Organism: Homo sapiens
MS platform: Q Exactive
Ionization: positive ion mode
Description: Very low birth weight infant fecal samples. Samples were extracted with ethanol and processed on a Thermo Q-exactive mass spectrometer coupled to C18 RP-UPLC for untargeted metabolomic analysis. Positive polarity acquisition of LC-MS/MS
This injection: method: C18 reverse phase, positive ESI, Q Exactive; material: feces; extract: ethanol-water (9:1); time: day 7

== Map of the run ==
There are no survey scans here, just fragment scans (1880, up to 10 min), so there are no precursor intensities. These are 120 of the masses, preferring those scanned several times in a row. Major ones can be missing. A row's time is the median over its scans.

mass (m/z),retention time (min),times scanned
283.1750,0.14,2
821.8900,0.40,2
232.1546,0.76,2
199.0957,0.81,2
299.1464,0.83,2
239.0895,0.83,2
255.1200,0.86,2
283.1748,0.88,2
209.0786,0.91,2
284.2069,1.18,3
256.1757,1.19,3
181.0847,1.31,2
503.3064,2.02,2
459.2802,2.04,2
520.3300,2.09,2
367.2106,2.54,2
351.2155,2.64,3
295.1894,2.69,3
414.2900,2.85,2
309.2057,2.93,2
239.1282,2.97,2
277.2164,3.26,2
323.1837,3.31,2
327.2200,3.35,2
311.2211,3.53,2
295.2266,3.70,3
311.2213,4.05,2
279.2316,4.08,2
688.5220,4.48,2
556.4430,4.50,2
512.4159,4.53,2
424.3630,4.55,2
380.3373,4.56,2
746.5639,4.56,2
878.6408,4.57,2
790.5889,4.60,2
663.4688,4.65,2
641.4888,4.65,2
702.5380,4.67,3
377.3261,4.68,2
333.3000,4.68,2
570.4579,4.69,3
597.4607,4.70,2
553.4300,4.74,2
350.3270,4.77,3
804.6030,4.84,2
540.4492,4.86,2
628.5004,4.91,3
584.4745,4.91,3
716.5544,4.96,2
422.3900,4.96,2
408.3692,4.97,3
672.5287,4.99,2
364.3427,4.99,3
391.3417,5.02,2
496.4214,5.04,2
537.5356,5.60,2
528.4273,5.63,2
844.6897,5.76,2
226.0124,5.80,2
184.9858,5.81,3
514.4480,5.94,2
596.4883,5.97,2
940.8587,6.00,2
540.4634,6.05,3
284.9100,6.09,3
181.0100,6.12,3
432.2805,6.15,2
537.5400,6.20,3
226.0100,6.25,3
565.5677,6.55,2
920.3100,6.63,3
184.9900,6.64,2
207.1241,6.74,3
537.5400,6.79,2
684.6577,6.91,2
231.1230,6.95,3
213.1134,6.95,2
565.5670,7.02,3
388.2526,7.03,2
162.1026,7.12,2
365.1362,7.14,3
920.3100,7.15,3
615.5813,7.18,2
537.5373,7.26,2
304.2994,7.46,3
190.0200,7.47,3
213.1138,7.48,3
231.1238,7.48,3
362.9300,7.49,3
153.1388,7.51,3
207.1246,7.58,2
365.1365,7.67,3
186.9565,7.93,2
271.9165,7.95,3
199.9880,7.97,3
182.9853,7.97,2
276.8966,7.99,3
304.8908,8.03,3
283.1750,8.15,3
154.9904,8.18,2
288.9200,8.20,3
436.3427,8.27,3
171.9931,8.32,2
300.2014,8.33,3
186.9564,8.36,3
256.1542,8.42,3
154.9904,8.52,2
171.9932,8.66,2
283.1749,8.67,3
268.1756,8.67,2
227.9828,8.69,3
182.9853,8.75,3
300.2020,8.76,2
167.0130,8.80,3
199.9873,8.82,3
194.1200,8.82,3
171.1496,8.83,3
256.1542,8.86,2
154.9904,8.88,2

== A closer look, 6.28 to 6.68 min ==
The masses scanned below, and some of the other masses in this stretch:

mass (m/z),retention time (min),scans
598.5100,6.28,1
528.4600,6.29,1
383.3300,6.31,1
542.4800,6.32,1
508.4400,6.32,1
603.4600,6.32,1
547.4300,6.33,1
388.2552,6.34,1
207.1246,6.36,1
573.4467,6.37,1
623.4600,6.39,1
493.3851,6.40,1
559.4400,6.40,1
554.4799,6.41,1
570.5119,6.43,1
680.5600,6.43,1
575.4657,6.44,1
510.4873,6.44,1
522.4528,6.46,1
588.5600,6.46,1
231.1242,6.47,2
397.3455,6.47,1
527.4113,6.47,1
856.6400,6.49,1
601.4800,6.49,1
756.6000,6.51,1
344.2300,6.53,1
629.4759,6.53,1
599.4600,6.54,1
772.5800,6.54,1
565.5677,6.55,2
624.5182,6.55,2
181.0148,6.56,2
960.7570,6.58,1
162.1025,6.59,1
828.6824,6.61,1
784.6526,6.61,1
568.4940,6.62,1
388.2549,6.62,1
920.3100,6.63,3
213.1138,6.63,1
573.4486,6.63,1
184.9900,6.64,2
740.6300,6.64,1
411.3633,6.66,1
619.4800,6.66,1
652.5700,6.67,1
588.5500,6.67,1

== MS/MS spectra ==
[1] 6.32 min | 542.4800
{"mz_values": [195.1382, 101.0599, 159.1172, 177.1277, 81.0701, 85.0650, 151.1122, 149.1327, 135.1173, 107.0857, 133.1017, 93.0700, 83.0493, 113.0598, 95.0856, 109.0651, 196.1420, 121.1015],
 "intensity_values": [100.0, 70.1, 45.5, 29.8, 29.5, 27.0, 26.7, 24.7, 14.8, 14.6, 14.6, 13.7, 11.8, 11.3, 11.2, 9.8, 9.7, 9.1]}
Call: Tentative formulas, best first: C32H64NO5+, score 0.59. The first would be C32H60O5 as [M+NH4]+. If C32H64NO5+: assigned ions: 195.1382 C12H19O2+, 177.1277 C12H17O+, 159.1172 C12H15+, 151.1122 C10H15O+, 149.1327 C11H17+, 135.1173 C10H15+, 133.1017 C10H13+, 121.1015 C9H13+, 113.0598 C6H9O2+, 109.0651 C7H9O+, 107.0857 C8H11+, 101.0599 C5H9O2+, 95.0856 C7H11+, 93.0700 C7H9+, 85.0650 C5H9O+, 83.0493 C5H7O+, 81.0701 C6H9+. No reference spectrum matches.

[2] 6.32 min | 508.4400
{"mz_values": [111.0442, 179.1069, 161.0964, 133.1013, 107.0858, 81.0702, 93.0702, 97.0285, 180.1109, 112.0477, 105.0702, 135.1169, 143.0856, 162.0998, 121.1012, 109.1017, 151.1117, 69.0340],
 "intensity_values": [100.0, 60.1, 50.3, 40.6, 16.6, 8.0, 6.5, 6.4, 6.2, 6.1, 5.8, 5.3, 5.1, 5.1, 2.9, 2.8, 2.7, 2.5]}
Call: C31H58NO4+; most likely C31H54O4 as [M+NH4]+. No structure assigned.
Fragment ions:
- 81.0702 = C6H9+
- 93.0702 = C7H9+
- 97.0285 = C5H5O2+
- 105.0702 = C8H9+
- 107.0858 = C8H11+
- 111.0442 = C6H7O2+
- 133.1013 = C10H13+
- 135.1169 = C10H15+
- 143.0856 = C11H11+
- 161.0964 = C11H13O+
- 179.1069 = C11H15O2+

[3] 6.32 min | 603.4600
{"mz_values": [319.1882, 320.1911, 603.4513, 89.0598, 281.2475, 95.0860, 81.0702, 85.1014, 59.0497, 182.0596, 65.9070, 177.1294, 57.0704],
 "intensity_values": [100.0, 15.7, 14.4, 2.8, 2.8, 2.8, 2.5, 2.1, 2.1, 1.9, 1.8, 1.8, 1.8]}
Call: Ion formula probably C35H64NaO6+. Another ion of the same compound would help confirm this.
Fragment ions:
- 319.1882 = C17H28NaO4+

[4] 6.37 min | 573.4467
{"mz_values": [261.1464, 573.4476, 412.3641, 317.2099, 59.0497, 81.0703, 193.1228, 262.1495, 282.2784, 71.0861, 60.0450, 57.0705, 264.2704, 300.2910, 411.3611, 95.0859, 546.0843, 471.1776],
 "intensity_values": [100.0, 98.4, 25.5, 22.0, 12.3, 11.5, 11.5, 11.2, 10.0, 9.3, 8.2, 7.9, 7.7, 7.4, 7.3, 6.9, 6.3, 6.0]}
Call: Fragments with one fitting formula: 95.0859 C7H11+, 81.0703 C6H9+, 71.0861 C5H11+, 60.0450 C2H6NO+, 59.0497 C3H7O+, 57.0705 C4H9+. Formula: undetermined. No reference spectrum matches.

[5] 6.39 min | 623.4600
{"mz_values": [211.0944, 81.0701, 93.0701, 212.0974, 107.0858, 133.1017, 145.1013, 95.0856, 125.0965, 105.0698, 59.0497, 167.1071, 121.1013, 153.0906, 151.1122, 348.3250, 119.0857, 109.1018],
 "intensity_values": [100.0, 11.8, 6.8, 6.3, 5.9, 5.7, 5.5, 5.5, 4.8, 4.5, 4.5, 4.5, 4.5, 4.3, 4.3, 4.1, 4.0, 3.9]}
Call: Ion formula probably C38H64NaO5+. Another ion of the same compound would help confirm this.
Fragment ions:
- 59.0497 = C3H7O+
- 81.0701 = C6H9+
- 93.0701 = C7H9+
- 95.0856 = C7H11+
- 105.0698 = C8H9+
- 107.0858 = C8H11+
- 119.0857 = C9H11+
- 121.1013 = C9H13+
- 125.0965 = C8H13O+
- 133.1017 = C10H13+
- 145.1013 = C11H13+
- 151.1122 = C10H15O+
- 153.0906 = C9H13O2+
- 167.1071 = C10H15O2+
- 211.0944 = C9H16NaO4+

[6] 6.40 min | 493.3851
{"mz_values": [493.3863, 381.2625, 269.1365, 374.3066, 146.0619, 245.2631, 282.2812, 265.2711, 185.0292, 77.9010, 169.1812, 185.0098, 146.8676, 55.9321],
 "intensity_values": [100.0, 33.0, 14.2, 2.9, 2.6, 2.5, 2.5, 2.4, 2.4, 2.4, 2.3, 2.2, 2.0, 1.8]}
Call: C28H54NaO5+; most likely C28H54O5 as [M+Na]+. No structure assigned. A better scan would help confirm this.
Structure candidates for C28H54O5 [M+Na]+, most likely first:
- 2-ethylhexyl 6-[6-(2-ethylhexoxy)-6-oxohexoxy]hexanoate, CCCCC(CC)COC(=O)CCCCCOCCCCCC(=O)OCC(CC)CCCC (0.15)
- something else (0.85)
Fragment ions:
- 269.1365 = C12H22NaO5+
- 381.2625 = C20H38NaO5+
- 493.3863 = C28H54NaO5+ precursor

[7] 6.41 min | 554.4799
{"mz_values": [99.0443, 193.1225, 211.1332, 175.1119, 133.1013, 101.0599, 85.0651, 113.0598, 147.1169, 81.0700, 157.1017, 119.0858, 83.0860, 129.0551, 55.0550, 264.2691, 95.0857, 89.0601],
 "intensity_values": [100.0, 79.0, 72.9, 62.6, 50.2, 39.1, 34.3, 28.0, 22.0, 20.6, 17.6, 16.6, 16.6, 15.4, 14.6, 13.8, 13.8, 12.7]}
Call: Tentative formulas, best first: C33H64NO5+, score 0.60. The first would be C33H60O5 as [M+NH4]+. If C33H64NO5+: assigned ions: 264.2691 C18H34N+, 211.1332 C12H19O3+, 193.1225 C12H17O2+, 175.1119 C12H15O+, 157.1017 C12H13+, 147.1169 C11H15+, 133.1013 C10H13+, 129.0551 C6H9O3+, 119.0858 C9H11+, 113.0598 C6H9O2+, 101.0599 C5H9O2+, 99.0443 C5H7O2+, 95.0857 C7H11+, 85.0651 C5H9O+, 83.0860 C6H11+, 81.0700 C6H9+, 55.0550 C4H7+. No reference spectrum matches.

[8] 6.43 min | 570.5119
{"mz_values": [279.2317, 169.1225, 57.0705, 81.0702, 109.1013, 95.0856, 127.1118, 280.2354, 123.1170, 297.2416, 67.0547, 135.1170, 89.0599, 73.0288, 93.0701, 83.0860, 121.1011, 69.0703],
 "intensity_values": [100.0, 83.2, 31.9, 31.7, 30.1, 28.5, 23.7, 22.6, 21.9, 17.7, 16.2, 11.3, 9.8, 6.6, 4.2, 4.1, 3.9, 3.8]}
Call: Ion formula probably C34H68NO5+.
Fragment ions:
- 57.0705 = C4H9+
- 67.0547 = C5H7+
- 73.0288 = C3H5O2+
- 81.0702 = C6H9+
- 83.0860 = C6H11+
- 93.0701 = C7H9+
- 95.0856 = C7H11+
- 109.1013 = C8H13+
- 123.1170 = C9H15+
- 127.1118 = C8H15O+
- 135.1170 = C10H15+
- 169.1225 = C10H17O2+
- 279.2317 = C18H31O2+
- 297.2416 = C18H33O3+

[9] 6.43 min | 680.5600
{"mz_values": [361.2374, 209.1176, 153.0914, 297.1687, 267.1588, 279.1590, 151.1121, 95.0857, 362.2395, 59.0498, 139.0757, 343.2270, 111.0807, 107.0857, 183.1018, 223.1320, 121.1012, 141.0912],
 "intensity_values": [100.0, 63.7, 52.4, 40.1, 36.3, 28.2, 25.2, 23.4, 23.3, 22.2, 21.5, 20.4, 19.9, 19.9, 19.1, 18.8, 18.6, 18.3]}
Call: Tentative formulas, best first: C37H79NO7P+, score 0.56. The first would be C37H78NO7P as [M+H]+. If C37H79NO7P+: fragments: 279.1590 C16H23O4+, 267.1588 C15H23O4+, 223.1320 C13H19O3+, 209.1176 C12H17O3+, 183.1018 C10H15O3+, 153.0914 C9H13O2+, 151.1121 C10H15O+, 141.0912 C8H13O2+, 139.0757 C8H11O2+, 121.1012 C9H13+, 111.0807 C7H11O+, 107.0857 C8H11+, 95.0857 C7H11+, 59.0498 C3H7O+. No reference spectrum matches.

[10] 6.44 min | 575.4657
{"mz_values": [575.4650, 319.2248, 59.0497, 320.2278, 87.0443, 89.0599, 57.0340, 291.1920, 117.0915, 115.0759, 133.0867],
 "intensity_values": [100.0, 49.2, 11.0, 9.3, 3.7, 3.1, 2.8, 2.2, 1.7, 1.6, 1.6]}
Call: Ion formula probably C34H64NaO5+. Another ion of the same compound would help confirm this.
Fragment ions:
- 57.0340 = C3H5O+
- 59.0497 = C3H7O+
- 87.0443 = C4H7O2+
- 291.1920 = C16H28NaO3+
- 319.2248 = C18H32NaO3+
- 575.4650 = C34H64NaO5+ precursor

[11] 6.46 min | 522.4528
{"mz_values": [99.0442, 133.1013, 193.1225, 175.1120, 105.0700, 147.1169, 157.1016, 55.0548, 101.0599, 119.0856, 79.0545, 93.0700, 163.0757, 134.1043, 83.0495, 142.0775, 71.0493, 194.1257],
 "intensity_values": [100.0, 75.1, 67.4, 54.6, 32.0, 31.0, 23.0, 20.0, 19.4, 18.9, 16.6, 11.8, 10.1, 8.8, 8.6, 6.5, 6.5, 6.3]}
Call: Tentative formulas, best first: C32H60NO4+, score 0.67. If C32H60NO4+: fragments: 193.1225 C12H17O2+, 175.1120 C12H15O+, 163.0757 C10H11O2+, 157.1016 C12H13+, 147.1169 C11H15+, 133.1013 C10H13+, 119.0856 C9H11+, 105.0700 C8H9+, 101.0599 C5H9O2+, 99.0442 C5H7O2+, 93.0700 C7H9+, 83.0495 C5H7O+, 79.0545 C6H7+, 71.0493 C4H7O+, 55.0548 C4H7+. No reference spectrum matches.

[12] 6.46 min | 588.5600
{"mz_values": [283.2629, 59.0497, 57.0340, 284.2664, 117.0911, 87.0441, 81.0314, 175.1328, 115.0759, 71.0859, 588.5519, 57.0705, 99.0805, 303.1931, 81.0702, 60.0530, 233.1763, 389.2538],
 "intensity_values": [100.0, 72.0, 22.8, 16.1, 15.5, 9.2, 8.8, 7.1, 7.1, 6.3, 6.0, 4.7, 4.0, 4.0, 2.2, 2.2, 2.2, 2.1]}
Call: Ion formula probably C35H74NO5+. A better scan would help confirm this.
Structure candidates for C35H70O5 [M+NH4]+, most likely first:
- 2-[2-(2-tridecoxyethoxy)ethoxy]ethyl hexadecanoate, CCCCCCCCCCCCCCCC(=O)OCCOCCOCCOCCCCCCCCCCCCC (0.27)
- something else (0.73)
Fragment ions:
- 57.0340 = C3H5O+
- 57.0705 = C4H9+
- 59.0497 = C3H7O+
- 71.0859 = C5H11+
- 87.0441 = C4H7O2+
- 99.0805 = C6H11O+
- 115.0759 = C6H11O2+
- 117.0911 = C6H13O2+
- 175.1328 = C9H19O3+
- 283.2629 = C18H35O2+
- 588.5519 = C35H74NO5+ precursor

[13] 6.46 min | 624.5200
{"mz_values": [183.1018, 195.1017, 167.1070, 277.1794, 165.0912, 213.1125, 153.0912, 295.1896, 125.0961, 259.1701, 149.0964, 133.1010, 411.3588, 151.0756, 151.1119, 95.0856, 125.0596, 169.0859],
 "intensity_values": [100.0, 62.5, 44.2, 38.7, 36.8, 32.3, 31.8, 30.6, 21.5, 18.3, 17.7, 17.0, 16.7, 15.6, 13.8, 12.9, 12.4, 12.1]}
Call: Ion formula probably C37H70NO6+.
Fragment ions:
- 95.0856 = C7H11+
- 125.0596 = C7H9O2+
- 125.0961 = C8H13O+
- 133.1010 = C10H13+
- 149.0964 = C10H13O+
- 151.0756 = C9H11O2+
- 151.1119 = C10H15O+
- 153.0912 = C9H13O2+
- 165.0912 = C10H13O2+
- 167.1070 = C10H15O2+
- 169.0859 = C9H13O3+
- 183.1018 = C10H15O3+
- 195.1017 = C11H15O3+
- 213.1125 = C11H17O4+
- 259.1701 = C17H23O2+
- 277.1794 = C17H25O3+
- 295.1896 = C17H27O4+

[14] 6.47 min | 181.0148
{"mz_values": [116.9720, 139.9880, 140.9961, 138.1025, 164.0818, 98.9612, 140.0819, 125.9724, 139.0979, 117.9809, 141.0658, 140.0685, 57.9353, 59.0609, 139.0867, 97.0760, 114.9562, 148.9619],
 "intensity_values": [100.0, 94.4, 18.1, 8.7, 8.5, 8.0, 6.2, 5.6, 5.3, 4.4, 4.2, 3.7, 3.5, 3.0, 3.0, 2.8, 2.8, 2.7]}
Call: Reads as nickel adduct ion (NiC6H9N3+).

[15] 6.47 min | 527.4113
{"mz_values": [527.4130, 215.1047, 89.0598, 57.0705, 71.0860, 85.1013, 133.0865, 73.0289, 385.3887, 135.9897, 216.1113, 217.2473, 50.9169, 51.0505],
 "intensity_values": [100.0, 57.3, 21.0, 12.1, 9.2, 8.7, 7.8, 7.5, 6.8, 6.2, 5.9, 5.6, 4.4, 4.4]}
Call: Fragments with one fitting formula: 133.0865 C6H13O3+, 89.0598 C4H9O2+, 85.1013 C6H13+, 73.0289 C3H5O2+, 71.0860 C5H11+, 57.0705 C4H9+. Often a marker: 89.0598 (polyethylene glycol unit); isomers are possible. Formula: undetermined. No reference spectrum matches.

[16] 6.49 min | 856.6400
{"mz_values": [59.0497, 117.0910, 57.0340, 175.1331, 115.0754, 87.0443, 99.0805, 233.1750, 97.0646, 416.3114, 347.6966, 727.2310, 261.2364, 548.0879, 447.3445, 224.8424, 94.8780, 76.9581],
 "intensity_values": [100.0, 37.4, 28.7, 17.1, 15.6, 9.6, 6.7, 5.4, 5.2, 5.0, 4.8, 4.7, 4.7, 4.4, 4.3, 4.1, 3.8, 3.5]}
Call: Fragments with one fitting formula: 87.0443 C4H7O2+, 59.0497 C3H7O+, 57.0340 C3H5O+. Formula: undetermined. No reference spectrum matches.

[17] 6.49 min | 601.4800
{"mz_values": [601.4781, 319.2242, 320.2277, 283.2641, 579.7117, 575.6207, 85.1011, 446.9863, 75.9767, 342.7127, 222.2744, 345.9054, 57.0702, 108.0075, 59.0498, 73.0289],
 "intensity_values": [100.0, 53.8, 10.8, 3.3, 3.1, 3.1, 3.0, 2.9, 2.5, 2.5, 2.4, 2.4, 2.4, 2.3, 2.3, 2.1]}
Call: C36H66NaO5+; most likely C36H66O5 as [M+Na]+. No structure assigned. Another ion of the same compound would help confirm this.
Fragment ions:
- 57.0702 = C4H9+
- 59.0498 = C3H7O+
- 85.1011 = C6H13+
- 283.2641 = C18H35O2+
- 319.2242 = C18H32NaO3+
- 601.4781 = C36H66NaO5+ precursor

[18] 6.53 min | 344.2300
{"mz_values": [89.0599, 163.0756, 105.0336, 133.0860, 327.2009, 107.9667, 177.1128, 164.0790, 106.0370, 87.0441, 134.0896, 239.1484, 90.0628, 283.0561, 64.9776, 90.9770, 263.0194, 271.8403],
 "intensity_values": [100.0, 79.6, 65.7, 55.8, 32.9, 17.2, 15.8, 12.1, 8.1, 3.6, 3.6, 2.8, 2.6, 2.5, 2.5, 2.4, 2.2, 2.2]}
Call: Likely heptaethylene glycol, OCCOCCOCCOCCOCCOCCOCCO (C14H30O8, [M+NH4]+).
Structure candidates for C14H30O8 [M+NH4]+, most likely first:
- heptaethylene glycol, OCCOCCOCCOCCOCCOCCOCCO (0.89)
- something else (0.11)
Fragment ions:
- 89.0599 = C4H9O2+ (*CCOCCO)
- 105.0336 = C7H5O+
- 133.0860 = C6H13O3+ (*CCOCCOCCO)
- 163.0756 = C10H11O2+
- 177.1128 = C8H17O4+ (*CCOCCOCCOCCO)
- 327.2009 = C14H31O8+

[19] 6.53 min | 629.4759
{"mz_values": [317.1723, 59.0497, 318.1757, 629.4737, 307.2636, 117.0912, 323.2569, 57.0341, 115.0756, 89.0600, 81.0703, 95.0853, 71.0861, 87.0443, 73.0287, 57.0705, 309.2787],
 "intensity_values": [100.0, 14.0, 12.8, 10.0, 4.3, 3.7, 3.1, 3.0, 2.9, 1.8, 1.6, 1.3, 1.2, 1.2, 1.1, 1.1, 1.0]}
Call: Ion formula probably C37H66NaO6+. The call may need more than this one scan.
Fragment ions:
- 59.0497 = C3H7O+
- 307.2636 = C20H35O2+
- 317.1723 = C17H26NaO4+
- 629.4737 = C37H66NaO6+ precursor

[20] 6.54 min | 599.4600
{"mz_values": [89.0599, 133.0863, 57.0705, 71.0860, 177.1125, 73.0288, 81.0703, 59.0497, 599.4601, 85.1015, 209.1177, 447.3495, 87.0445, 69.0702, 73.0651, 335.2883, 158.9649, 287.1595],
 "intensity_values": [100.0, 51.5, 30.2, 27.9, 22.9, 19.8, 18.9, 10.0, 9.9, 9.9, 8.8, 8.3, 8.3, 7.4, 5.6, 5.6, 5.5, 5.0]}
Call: Fragments with one fitting formula: 89.0599 C4H9O2+, 87.0445 C4H7O2+, 85.1015 C6H13+, 81.0703 C6H9+, 73.0288 C3H5O2+, 71.0860 C5H11+, 69.0702 C5H9+, 59.0497 C3H7O+, 57.0705 C4H9+. Often a marker: 89.0599 (polyethylene glycol unit); isomers are possible. Formula: undetermined. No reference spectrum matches.

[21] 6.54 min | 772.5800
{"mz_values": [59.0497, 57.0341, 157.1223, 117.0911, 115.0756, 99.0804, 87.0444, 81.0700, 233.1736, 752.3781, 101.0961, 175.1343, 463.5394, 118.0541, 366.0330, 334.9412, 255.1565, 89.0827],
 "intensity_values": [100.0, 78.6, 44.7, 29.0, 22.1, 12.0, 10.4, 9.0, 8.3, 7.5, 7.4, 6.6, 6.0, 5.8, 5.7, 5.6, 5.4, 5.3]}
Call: C39H82NO13+; most likely C39H78O13 as [M+NH4]+. No structure assigned.
Structure candidates for C39H78O13 [M+NH4]+, most likely first:
- C=CCOCC(C)OCC(C)OCC(C)OCC(C)OCC(C)OCC(C)OCC(C)OCC(C)OCC(C)OCC(C)OCC(C)OCC(C)O (in silico) (0.13)
- C=CCOC(C)COC(C)COC(C)COC(C)COC(C)COC(C)COC(C)COC(C)COC(C)COC(C)COC(C)COC(C)CO (in silico) (0.06)
- something else (0.81)
Fragment ions:
- 57.0341 = C3H5O+
- 59.0497 = C3H7O+
- 81.0700 = C6H9+
- 87.0444 = C4H7O2+
- 99.0804 = C6H11O+
- 101.0961 = C6H13O+
- 115.0756 = C6H11O2+
- 117.0911 = C6H13O2+
- 157.1223 = C9H17O2+
- 175.1343 = C9H19O3+
- 233.1736 = C12H25O4+

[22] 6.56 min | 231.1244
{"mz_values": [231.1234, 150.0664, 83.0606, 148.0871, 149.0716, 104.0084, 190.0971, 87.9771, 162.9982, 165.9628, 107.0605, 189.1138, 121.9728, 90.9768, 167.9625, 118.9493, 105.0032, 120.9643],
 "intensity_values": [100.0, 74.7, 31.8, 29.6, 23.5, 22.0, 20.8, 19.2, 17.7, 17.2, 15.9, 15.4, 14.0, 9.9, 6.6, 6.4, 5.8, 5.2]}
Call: Ion formula probably C12H15N4O+. Another ion of the same compound would help confirm this.
Fragment ions:
- 83.0606 = C4H7N2+
- 107.0605 = C6H7N2+
- 148.0871 = C8H10N3+
- 149.0716 = C8H9N2O+
- 150.0664 = C7H8N3O+
- 189.1138 = C10H13N4+
- 190.0971 = C10H12N3O+
- 231.1234 = C12H15N4O+ precursor

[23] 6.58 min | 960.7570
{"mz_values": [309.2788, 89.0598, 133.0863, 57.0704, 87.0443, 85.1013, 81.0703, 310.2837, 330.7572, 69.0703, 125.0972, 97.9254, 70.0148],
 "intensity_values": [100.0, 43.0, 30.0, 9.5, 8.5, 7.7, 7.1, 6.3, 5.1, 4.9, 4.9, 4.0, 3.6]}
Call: Fragments with one fitting formula: 89.0598 C4H9O2+, 87.0443 C4H7O2+, 85.1013 C6H13+, 81.0703 C6H9+, 57.0704 C4H9+. Often a marker: 89.0598 (polyethylene glycol unit); isomers are possible. Formula: undetermined. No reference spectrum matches.

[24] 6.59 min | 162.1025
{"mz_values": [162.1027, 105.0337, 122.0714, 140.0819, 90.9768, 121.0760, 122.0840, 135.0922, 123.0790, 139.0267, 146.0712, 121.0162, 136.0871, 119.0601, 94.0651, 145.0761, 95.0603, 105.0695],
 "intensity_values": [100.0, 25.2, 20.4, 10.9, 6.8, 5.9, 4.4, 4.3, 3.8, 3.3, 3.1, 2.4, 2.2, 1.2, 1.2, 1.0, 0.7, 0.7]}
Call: C9H12N3+; most likely C9H11N3 as [M+H]+. No structure assigned.

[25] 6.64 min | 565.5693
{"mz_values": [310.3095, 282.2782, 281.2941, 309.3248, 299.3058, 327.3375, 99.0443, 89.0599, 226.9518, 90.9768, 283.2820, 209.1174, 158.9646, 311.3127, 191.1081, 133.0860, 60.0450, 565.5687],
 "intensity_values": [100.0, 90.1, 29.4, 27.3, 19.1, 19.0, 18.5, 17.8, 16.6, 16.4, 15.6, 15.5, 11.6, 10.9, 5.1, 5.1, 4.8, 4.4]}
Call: [M+H]+ of C36H72N2O2; probably N-[2-(hexadecanoylamino)ethyl]octadecanamide, CCCCCCCCCCCCCCCCCC(=O)NCCNC(=O)CCCCCCCCCCCCCCC or a near isomer.
Fragment ions:
- 60.0450 = C2H6NO+
- 99.0443 = C5H7O2+
- 281.2941 = C18H37N2+
- 282.2782 = C18H36NO+
- 299.3058 = C18H39N2O+
- 310.3095 = C20H40NO+
- 327.3375 = C20H43N2O+
- 565.5687 = C36H73N2O2+ precursor

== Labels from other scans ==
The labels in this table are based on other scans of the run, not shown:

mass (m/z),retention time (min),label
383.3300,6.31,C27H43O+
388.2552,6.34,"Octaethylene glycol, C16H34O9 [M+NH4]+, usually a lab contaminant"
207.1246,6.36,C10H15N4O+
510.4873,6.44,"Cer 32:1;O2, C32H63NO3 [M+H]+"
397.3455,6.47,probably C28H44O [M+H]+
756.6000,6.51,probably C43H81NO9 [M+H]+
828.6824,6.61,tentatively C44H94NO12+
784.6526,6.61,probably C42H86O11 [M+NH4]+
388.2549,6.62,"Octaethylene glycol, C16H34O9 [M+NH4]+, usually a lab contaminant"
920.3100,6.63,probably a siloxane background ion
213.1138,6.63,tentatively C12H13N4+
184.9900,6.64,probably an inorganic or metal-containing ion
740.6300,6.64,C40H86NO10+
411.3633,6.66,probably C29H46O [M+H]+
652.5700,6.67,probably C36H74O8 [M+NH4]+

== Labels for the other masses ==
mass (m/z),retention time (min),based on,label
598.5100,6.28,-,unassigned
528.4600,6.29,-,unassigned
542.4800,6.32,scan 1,unassigned
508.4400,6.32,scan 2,probably C31H54O4 [M+NH4]+
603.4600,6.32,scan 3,tentatively C35H64NaO6+
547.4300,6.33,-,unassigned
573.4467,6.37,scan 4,unassigned
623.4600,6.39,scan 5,tentatively C38H64NaO5+
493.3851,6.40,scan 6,probably C28H54O5 [M+Na]+
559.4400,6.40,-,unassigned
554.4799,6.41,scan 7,unassigned
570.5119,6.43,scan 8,tentatively C34H68NO5+
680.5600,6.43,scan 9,unassigned
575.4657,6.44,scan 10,tentatively C34H64NaO5+
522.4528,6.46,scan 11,unassigned
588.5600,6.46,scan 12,tentatively C35H74NO5+
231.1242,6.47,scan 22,tentatively C12H15N4O+
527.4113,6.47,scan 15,unassigned
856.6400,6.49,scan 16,unassigned
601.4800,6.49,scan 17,probably C36H66O5 [M+Na]+
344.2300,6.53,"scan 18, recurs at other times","likely heptaethylene glycol, C14H30O8 [M+NH4]+, usually a lab contaminant (perhaps background, or a peak's tail)"
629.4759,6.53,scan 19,tentatively C37H66NaO6+
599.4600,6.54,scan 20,unassigned
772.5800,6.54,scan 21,probably C39H78O13 [M+NH4]+
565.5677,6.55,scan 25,"likely N-[2-(hexadecanoylamino)ethyl]octadecanamide or an isomer, C36H72N2O2 [M+H]+, usually a lab contaminant"
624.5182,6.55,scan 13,tentatively C37H70NO6+
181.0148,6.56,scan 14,probably a nickel adduct ion
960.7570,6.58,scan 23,unassigned
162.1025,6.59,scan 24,probably C9H11N3 [M+H]+
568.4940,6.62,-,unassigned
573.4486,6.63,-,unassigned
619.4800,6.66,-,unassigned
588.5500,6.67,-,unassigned